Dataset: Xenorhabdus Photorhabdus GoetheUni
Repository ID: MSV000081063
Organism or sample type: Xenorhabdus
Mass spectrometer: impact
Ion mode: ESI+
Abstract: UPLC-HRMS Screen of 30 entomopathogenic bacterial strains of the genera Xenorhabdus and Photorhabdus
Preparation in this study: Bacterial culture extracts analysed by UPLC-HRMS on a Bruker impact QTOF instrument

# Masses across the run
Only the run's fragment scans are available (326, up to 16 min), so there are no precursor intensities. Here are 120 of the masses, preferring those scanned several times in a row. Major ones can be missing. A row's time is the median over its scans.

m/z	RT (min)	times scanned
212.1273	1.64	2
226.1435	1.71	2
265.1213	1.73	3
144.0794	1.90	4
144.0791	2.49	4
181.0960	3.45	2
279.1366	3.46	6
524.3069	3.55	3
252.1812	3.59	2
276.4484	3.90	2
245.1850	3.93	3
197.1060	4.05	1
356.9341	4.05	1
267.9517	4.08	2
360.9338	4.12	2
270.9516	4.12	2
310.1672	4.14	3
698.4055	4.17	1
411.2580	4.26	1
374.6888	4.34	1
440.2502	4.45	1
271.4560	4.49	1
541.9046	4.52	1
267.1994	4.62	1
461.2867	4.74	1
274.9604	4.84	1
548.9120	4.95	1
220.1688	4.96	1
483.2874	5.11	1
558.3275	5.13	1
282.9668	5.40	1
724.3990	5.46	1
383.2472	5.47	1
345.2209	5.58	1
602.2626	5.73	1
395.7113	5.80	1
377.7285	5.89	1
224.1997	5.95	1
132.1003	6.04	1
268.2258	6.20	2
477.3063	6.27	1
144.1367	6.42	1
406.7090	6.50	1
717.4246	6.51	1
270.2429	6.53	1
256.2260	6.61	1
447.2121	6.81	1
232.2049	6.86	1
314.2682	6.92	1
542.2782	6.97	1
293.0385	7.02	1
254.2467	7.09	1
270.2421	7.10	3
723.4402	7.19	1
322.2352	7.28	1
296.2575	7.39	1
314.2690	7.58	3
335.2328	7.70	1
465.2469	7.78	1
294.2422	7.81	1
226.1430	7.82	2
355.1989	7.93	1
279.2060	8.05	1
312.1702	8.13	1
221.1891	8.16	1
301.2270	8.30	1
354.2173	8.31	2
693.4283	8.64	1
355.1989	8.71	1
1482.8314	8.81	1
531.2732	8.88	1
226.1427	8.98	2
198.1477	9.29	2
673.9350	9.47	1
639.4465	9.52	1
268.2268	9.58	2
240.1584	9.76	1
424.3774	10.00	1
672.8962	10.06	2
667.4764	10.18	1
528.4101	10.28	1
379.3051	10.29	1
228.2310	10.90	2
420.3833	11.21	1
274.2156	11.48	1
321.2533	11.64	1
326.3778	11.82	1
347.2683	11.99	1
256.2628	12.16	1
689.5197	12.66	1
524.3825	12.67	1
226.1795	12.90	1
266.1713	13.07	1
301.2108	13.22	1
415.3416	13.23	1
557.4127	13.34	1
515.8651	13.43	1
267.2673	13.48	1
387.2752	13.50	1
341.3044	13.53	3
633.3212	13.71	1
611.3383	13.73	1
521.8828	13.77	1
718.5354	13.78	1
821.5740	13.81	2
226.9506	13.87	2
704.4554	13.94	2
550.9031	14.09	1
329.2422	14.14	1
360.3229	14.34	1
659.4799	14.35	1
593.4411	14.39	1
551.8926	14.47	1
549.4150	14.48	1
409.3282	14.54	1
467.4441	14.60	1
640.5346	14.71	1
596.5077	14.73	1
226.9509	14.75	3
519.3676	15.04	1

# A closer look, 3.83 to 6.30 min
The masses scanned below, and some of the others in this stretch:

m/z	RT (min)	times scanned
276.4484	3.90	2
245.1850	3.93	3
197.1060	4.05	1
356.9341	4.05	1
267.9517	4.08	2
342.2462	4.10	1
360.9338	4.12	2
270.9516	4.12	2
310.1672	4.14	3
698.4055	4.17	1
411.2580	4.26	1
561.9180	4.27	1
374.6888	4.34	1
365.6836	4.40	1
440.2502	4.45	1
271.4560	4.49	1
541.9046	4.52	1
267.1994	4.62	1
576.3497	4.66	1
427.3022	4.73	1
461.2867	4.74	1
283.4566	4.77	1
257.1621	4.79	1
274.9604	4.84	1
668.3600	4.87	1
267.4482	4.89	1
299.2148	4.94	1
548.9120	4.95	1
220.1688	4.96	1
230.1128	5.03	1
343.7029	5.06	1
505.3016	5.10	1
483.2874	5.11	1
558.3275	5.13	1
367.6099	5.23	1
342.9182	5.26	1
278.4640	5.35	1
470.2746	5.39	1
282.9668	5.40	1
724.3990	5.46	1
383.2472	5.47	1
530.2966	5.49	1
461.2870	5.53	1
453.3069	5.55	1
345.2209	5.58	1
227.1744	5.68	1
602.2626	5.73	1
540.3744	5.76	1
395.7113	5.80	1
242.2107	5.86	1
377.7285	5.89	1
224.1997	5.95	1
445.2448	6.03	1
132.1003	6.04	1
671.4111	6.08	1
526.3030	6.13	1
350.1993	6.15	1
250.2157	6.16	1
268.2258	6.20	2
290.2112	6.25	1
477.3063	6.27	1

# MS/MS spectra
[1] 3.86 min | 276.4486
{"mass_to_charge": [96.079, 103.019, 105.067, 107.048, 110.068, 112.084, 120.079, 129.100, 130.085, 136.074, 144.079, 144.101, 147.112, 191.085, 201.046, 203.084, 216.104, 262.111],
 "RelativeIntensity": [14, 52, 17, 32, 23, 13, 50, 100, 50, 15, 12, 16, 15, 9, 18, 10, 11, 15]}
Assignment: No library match. No confident formula.

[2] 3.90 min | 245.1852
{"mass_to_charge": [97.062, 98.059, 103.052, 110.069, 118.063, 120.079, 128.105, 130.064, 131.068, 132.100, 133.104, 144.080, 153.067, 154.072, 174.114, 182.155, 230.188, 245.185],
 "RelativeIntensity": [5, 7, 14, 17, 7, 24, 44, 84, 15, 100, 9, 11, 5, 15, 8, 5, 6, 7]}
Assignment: Peaks explained: 132.100 C6H14NO2+, 130.064 C9H8N+, 128.105 C7H14NO+, 120.079 C8H10N+. Likely formula C12H24N2O3 ([M+H]+, ion C12H25N2O3+).

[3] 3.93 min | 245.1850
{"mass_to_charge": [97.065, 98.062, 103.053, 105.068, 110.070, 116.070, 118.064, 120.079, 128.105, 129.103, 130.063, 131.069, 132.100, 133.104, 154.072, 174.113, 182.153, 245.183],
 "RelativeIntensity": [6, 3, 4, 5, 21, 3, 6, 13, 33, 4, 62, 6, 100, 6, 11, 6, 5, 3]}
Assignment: Assigned product ions: 132.100 C6H14NO2+, 130.063 C9H8N+, 128.105 C7H14NO+, 120.079 C8H10N+, 118.064 C8H8N+, 97.065 C6H9O+. Likely formula C12H24N2O3 ([M+H]+, ion C12H25N2O3+).

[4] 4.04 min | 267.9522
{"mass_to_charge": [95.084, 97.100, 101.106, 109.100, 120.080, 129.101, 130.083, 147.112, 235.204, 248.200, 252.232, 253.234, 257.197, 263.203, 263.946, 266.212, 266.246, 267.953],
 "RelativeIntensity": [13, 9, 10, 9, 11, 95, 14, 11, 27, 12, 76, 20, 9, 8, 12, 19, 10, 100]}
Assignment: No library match. No confident formula.

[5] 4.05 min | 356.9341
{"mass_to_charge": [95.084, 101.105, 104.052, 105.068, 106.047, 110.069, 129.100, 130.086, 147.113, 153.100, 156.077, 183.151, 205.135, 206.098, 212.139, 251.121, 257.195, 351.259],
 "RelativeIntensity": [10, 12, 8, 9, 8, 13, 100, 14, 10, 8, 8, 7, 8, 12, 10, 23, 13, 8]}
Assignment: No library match. No confident formula. Fragments with one fitting formula: 106.047 C3H8NO3+, 101.105 C5H13N2+.

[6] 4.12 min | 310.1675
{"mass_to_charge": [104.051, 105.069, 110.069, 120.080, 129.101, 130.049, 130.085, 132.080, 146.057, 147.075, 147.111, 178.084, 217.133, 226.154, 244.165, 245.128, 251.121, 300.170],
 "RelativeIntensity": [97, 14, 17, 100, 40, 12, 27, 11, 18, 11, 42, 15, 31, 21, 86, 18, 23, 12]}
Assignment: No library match. No confident formula. Fragments with one fitting formula: 132.080 C9H10N+.

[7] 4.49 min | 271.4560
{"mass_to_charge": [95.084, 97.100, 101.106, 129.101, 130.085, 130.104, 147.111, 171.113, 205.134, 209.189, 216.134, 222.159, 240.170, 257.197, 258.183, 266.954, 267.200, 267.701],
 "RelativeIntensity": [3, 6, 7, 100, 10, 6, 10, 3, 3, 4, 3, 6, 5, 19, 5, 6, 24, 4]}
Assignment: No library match. No confident formula.

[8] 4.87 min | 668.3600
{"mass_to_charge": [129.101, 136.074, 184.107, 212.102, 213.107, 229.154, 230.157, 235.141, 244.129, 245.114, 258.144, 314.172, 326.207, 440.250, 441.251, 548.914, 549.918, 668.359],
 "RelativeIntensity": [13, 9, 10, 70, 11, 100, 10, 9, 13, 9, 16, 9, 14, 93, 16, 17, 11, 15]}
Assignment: Fragments: 212.102 C9H14N3O3+, 184.107 C8H14N3O2+, 129.101 C6H13N2O+. Likely formula C30H49N7O10 ([M+H]+, ion C30H50N7O10+).

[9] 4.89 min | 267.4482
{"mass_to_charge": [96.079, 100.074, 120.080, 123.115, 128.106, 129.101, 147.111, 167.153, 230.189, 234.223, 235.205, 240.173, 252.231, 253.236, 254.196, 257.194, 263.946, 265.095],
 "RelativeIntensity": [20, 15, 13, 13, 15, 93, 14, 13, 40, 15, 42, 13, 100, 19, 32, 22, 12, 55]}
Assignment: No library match. No confident formula.

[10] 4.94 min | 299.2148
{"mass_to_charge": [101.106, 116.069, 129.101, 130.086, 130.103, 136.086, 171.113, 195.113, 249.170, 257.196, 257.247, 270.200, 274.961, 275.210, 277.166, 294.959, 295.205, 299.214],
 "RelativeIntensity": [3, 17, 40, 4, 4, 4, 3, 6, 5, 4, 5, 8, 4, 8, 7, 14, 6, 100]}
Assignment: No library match. No confident formula. Fragments with one fitting formula: 101.106 C5H13N2+.

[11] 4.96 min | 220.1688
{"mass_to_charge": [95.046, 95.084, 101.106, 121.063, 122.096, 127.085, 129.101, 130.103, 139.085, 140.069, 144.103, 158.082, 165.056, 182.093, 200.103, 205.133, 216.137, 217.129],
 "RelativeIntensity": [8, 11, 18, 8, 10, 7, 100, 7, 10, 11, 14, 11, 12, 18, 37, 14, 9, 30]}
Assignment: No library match. No confident formula. Fragments with one fitting formula: 122.096 C8H12N+.

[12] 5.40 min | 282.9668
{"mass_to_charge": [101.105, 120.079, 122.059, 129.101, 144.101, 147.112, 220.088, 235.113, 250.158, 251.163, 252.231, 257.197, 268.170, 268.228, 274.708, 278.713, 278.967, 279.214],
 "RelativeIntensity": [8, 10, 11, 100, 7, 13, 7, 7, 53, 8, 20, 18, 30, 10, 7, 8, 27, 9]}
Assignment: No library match. No confident formula.

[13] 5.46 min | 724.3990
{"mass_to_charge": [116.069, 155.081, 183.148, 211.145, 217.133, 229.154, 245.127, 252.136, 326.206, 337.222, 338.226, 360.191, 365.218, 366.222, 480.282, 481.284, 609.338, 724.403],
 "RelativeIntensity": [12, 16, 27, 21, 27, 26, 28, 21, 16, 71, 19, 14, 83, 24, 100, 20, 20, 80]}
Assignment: Assigned ions: 245.127 C14H17N2O2+, 217.133 C13H17N2O+, 183.148 C10H19N2O+. Likely formula C37H53N7O8 ([M+H]+, ion C37H54N7O8+).
Chance of each structure for C37H53N7O8 [M+H]+: CCC(C)C(NC(=O)C1CCCN1C(=O)CNC(=O)C1CCCN1C(=O)C(Cc1ccccc1)NC(=O)C1CCCN1)C(=O)N1CCCC1C(=O)O (in silico) (15%); CC(C)CC(NC(=O)C1CCCN1C(=O)CNC(=O)C1CCCN1C(=O)C(Cc1ccccc1)NC(=O)C1CCCN1)C(=O)N1CCCC1C(=O)O (in silico) (3%); none of these (82%)

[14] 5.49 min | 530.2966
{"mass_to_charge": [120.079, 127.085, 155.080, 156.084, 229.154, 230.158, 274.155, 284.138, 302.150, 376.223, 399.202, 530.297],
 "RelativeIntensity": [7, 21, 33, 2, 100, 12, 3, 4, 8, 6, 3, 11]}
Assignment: Assigned product ions: 302.150 C16H20N3O3+, 155.080 C7H11N2O2+, 127.085 C6H11N2O+, 120.079 C8H10N+. Likely formula C27H39N5O6 ([M+H]+, ion C27H40N5O6+).
Chance of each structure for C27H39N5O6 [M+H]+: CCC(C)C(NC(=O)C1CCCN1C(=O)C(Cc1ccccc1)NC(=O)C1CCCN1C(=O)CN)C(=O)O (49%); CC(C)CC(NC(=O)C1CCCN1C(=O)C(Cc1ccccc1)NC(=O)C1CCCN1C(=O)CN)C(=O)O (21%); none of these (30%)

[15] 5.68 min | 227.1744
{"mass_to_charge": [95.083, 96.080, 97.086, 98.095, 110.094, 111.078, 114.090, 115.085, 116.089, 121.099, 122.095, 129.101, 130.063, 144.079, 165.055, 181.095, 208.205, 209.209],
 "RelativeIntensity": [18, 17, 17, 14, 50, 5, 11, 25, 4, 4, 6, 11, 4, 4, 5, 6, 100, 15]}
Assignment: Likely formula C12H22N2O2 ([M+H]+, ion C12H23N2O2+). A better scan would help confirm this.
Chance of each structure for C12H22N2O2 [M+H]+: CCC(C)CCC(=O)NC1CCCNC1=O (in silico) (11%); none of these (89%)

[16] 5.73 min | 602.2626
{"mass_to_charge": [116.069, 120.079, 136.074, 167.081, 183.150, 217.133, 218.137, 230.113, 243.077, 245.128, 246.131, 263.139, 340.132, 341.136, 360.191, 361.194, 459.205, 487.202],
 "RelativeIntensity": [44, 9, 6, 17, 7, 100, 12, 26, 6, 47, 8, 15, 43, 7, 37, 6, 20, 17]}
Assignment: Peaks explained: 167.081 C8H11N2O2+, 120.079 C8H10N+, 116.069 C5H10NO2+. Likely formula C29H39N5O7S ([M+H]+, ion C29H40N5O7S+).
Chance of each structure for C29H39N5O7S [M+H]+: CSCCC(NC(=O)C1CCC(=O)N1)C(=O)N1CCCC1C(=O)NC(Cc1ccccc1)C(=O)N1CCCC1C(=O)O (in silico) (22%); none of these (78%)

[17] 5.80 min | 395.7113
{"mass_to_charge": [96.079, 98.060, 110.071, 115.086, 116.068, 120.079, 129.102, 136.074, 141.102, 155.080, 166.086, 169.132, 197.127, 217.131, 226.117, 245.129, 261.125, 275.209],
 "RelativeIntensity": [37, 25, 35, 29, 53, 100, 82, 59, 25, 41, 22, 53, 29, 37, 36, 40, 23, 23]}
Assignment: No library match. No confident formula. Fragments with one fitting formula: 116.068 C5H10NO2+, 115.086 C5H11N2O+.

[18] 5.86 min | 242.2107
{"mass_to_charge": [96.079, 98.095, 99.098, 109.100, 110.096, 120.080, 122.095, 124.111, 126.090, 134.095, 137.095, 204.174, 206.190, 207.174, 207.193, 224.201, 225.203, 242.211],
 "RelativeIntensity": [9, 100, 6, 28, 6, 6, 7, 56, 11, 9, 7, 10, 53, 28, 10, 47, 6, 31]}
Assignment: Peaks explained: 224.201 C14H26NO+, 206.190 C14H24N+, 124.111 C8H14N+, 98.095 C6H12N+. Likely formula C14H27NO2 ([M+H]+, ion C14H28NO2+).

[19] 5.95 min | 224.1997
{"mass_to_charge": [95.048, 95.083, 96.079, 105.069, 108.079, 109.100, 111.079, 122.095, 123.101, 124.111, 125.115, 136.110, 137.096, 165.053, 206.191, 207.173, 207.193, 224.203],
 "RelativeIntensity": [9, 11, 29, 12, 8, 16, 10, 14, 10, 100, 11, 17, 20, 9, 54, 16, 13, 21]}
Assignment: Peaks explained: 206.191 C14H24N+, 124.111 C8H14N+, 96.079 C6H10N+. Likely formula C14H25NO ([M+H]+, ion C14H26NO+).

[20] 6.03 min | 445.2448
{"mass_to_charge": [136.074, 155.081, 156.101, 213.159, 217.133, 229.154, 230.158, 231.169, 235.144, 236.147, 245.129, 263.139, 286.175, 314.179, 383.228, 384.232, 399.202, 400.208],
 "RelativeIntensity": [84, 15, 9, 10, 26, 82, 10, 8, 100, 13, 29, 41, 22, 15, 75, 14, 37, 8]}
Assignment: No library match. Ranked ion formulas (unconfirmed): C28H33N2O3+, score 0.26. Mass differences fit C2H6O to 399.202.

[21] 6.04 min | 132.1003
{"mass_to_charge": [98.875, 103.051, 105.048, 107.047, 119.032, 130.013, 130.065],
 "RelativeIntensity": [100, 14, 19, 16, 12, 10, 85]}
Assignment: Ion formula probably C6H14NO2+. Much of the strong signal is not assigned to this ion.

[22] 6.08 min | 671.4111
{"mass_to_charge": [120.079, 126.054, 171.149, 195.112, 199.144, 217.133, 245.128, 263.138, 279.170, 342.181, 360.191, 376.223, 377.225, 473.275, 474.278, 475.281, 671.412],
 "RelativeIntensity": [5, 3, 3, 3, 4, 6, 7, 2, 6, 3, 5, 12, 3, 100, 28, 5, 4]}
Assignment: [M+H]+ of C35H54N6O7; a weak lead is CC(C)CC(NC(=O)C(Cc1ccccc1)NC(=O)C1CCCN1C(=O)C1CCCN1C(=O)C(NC(=O)C(N)C(C)C)C(C)C)C(=O)O or something close to it. Likely class: Polypeptides.

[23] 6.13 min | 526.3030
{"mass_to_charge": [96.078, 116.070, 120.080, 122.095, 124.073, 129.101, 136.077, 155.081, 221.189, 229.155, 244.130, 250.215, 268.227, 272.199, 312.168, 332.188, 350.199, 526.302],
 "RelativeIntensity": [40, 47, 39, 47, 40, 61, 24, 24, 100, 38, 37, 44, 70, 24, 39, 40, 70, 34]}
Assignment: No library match. No confident formula. Fragments with one fitting formula: 116.070 C5H10NO2+.

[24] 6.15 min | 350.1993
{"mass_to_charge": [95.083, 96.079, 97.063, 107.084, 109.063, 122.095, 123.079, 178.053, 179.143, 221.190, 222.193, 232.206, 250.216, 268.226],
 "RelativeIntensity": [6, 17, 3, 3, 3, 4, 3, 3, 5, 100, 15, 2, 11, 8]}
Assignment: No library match. Ranked ion formulas (unconfirmed): C16H32NO5S+, score 0.09.

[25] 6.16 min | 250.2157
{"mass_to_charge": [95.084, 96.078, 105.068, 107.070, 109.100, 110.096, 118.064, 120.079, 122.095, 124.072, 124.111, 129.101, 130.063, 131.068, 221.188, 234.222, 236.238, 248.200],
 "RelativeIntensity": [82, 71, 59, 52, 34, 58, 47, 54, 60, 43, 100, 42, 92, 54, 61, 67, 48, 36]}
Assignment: Peaks explained: 221.188 C15H25O+, 124.111 C8H14N+, 122.095 C8H12N+, 95.084 C7H11+. Ion formula probably C16H28NO+.

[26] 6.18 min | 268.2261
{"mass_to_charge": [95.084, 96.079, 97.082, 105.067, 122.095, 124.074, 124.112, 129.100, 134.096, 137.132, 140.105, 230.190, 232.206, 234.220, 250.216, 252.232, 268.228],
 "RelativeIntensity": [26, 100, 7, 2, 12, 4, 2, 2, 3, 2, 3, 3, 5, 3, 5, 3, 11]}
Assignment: Assigned ions: 96.079 C6H10N+, 95.084 C7H11+. The ion is C16H30NO2+.

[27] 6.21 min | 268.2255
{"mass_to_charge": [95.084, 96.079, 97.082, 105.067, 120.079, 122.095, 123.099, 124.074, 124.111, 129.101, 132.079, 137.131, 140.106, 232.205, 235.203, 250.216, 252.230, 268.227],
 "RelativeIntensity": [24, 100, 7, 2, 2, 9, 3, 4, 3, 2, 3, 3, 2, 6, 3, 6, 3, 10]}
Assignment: Fragments: 250.216 C16H28NO+, 232.205 C16H26N+, 122.095 C8H12N+, 96.079 C6H10N+, 95.084 C7H11+. The ion is C16H30NO2+.

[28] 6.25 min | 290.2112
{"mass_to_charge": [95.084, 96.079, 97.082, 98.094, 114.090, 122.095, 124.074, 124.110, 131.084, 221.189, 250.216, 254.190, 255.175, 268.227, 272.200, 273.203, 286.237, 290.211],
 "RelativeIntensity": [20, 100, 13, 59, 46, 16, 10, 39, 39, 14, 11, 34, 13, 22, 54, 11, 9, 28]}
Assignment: Assigned ions: 272.200 C18H26NO+, 114.090 C6H12NO+, 98.094 C6H12N+, 96.079 C6H10N+. Likely formula C18H27NO2 ([M+H]+, ion C18H28NO2+).

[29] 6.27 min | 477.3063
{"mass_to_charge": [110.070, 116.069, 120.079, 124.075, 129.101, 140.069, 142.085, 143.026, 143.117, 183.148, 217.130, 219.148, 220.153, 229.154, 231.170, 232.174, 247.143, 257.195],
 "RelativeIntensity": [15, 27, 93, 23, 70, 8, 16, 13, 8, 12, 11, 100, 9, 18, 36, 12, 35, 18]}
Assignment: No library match. No confident formula. Fragments with one fitting formula: 116.069 C5H10NO2+.

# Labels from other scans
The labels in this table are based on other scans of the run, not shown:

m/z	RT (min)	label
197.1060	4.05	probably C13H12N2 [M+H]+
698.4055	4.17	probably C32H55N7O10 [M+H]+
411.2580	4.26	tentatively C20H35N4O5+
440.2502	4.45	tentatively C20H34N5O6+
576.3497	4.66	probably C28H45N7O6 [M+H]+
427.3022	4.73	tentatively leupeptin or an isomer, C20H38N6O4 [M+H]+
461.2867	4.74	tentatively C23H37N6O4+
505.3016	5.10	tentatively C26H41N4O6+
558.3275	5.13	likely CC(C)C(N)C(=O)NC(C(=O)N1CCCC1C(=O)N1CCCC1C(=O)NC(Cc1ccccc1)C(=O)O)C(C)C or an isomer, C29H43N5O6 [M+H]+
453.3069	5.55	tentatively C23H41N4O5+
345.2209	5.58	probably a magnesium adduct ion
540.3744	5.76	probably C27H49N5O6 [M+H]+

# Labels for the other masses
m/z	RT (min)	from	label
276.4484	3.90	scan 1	unknown
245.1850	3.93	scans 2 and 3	probably C12H24N2O3 [M+H]+
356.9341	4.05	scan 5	unknown
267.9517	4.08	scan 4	unknown
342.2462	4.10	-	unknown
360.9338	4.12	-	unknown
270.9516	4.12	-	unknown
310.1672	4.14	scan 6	unknown
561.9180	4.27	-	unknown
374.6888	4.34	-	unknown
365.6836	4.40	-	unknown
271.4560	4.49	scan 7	unknown
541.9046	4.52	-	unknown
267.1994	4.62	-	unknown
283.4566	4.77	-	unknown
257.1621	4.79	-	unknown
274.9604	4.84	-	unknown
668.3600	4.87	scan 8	probably C30H49N7O10 [M+H]+
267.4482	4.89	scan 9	unknown
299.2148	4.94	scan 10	unknown
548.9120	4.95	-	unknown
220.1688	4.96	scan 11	unknown
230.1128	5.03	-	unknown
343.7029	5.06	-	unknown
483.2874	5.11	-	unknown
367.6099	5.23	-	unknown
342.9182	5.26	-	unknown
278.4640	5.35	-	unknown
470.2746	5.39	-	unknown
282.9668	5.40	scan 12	unknown
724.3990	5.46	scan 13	probably C37H53N7O8 [M+H]+
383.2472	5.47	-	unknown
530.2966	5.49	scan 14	probably C27H39N5O6 [M+H]+
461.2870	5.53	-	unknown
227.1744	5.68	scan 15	probably C12H22N2O2 [M+H]+
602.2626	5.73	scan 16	probably C29H39N5O7S [M+H]+
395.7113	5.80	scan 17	unknown
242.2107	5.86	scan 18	probably C14H27NO2 [M+H]+
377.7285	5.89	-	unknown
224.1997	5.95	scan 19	probably C14H25NO [M+H]+
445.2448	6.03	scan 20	unknown
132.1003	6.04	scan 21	tentatively C6H14NO2+ (the spectrum may be mixed)
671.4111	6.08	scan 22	tentatively CC(C)CC(NC(=O)C(Cc1ccccc1)NC(=O)C1CCCN1C(=O)C1CCCN1C(=O)C(NC(=O)C(N)C(C)C)C(C)C)C(=O)O or an isomer, C35H54N6O7 [M+H]+
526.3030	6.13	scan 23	unknown
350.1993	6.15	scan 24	unknown
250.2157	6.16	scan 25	tentatively C16H28NO+
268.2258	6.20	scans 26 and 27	C16H30NO2+
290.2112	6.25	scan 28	probably C18H27NO2 [M+H]+
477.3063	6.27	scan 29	unknown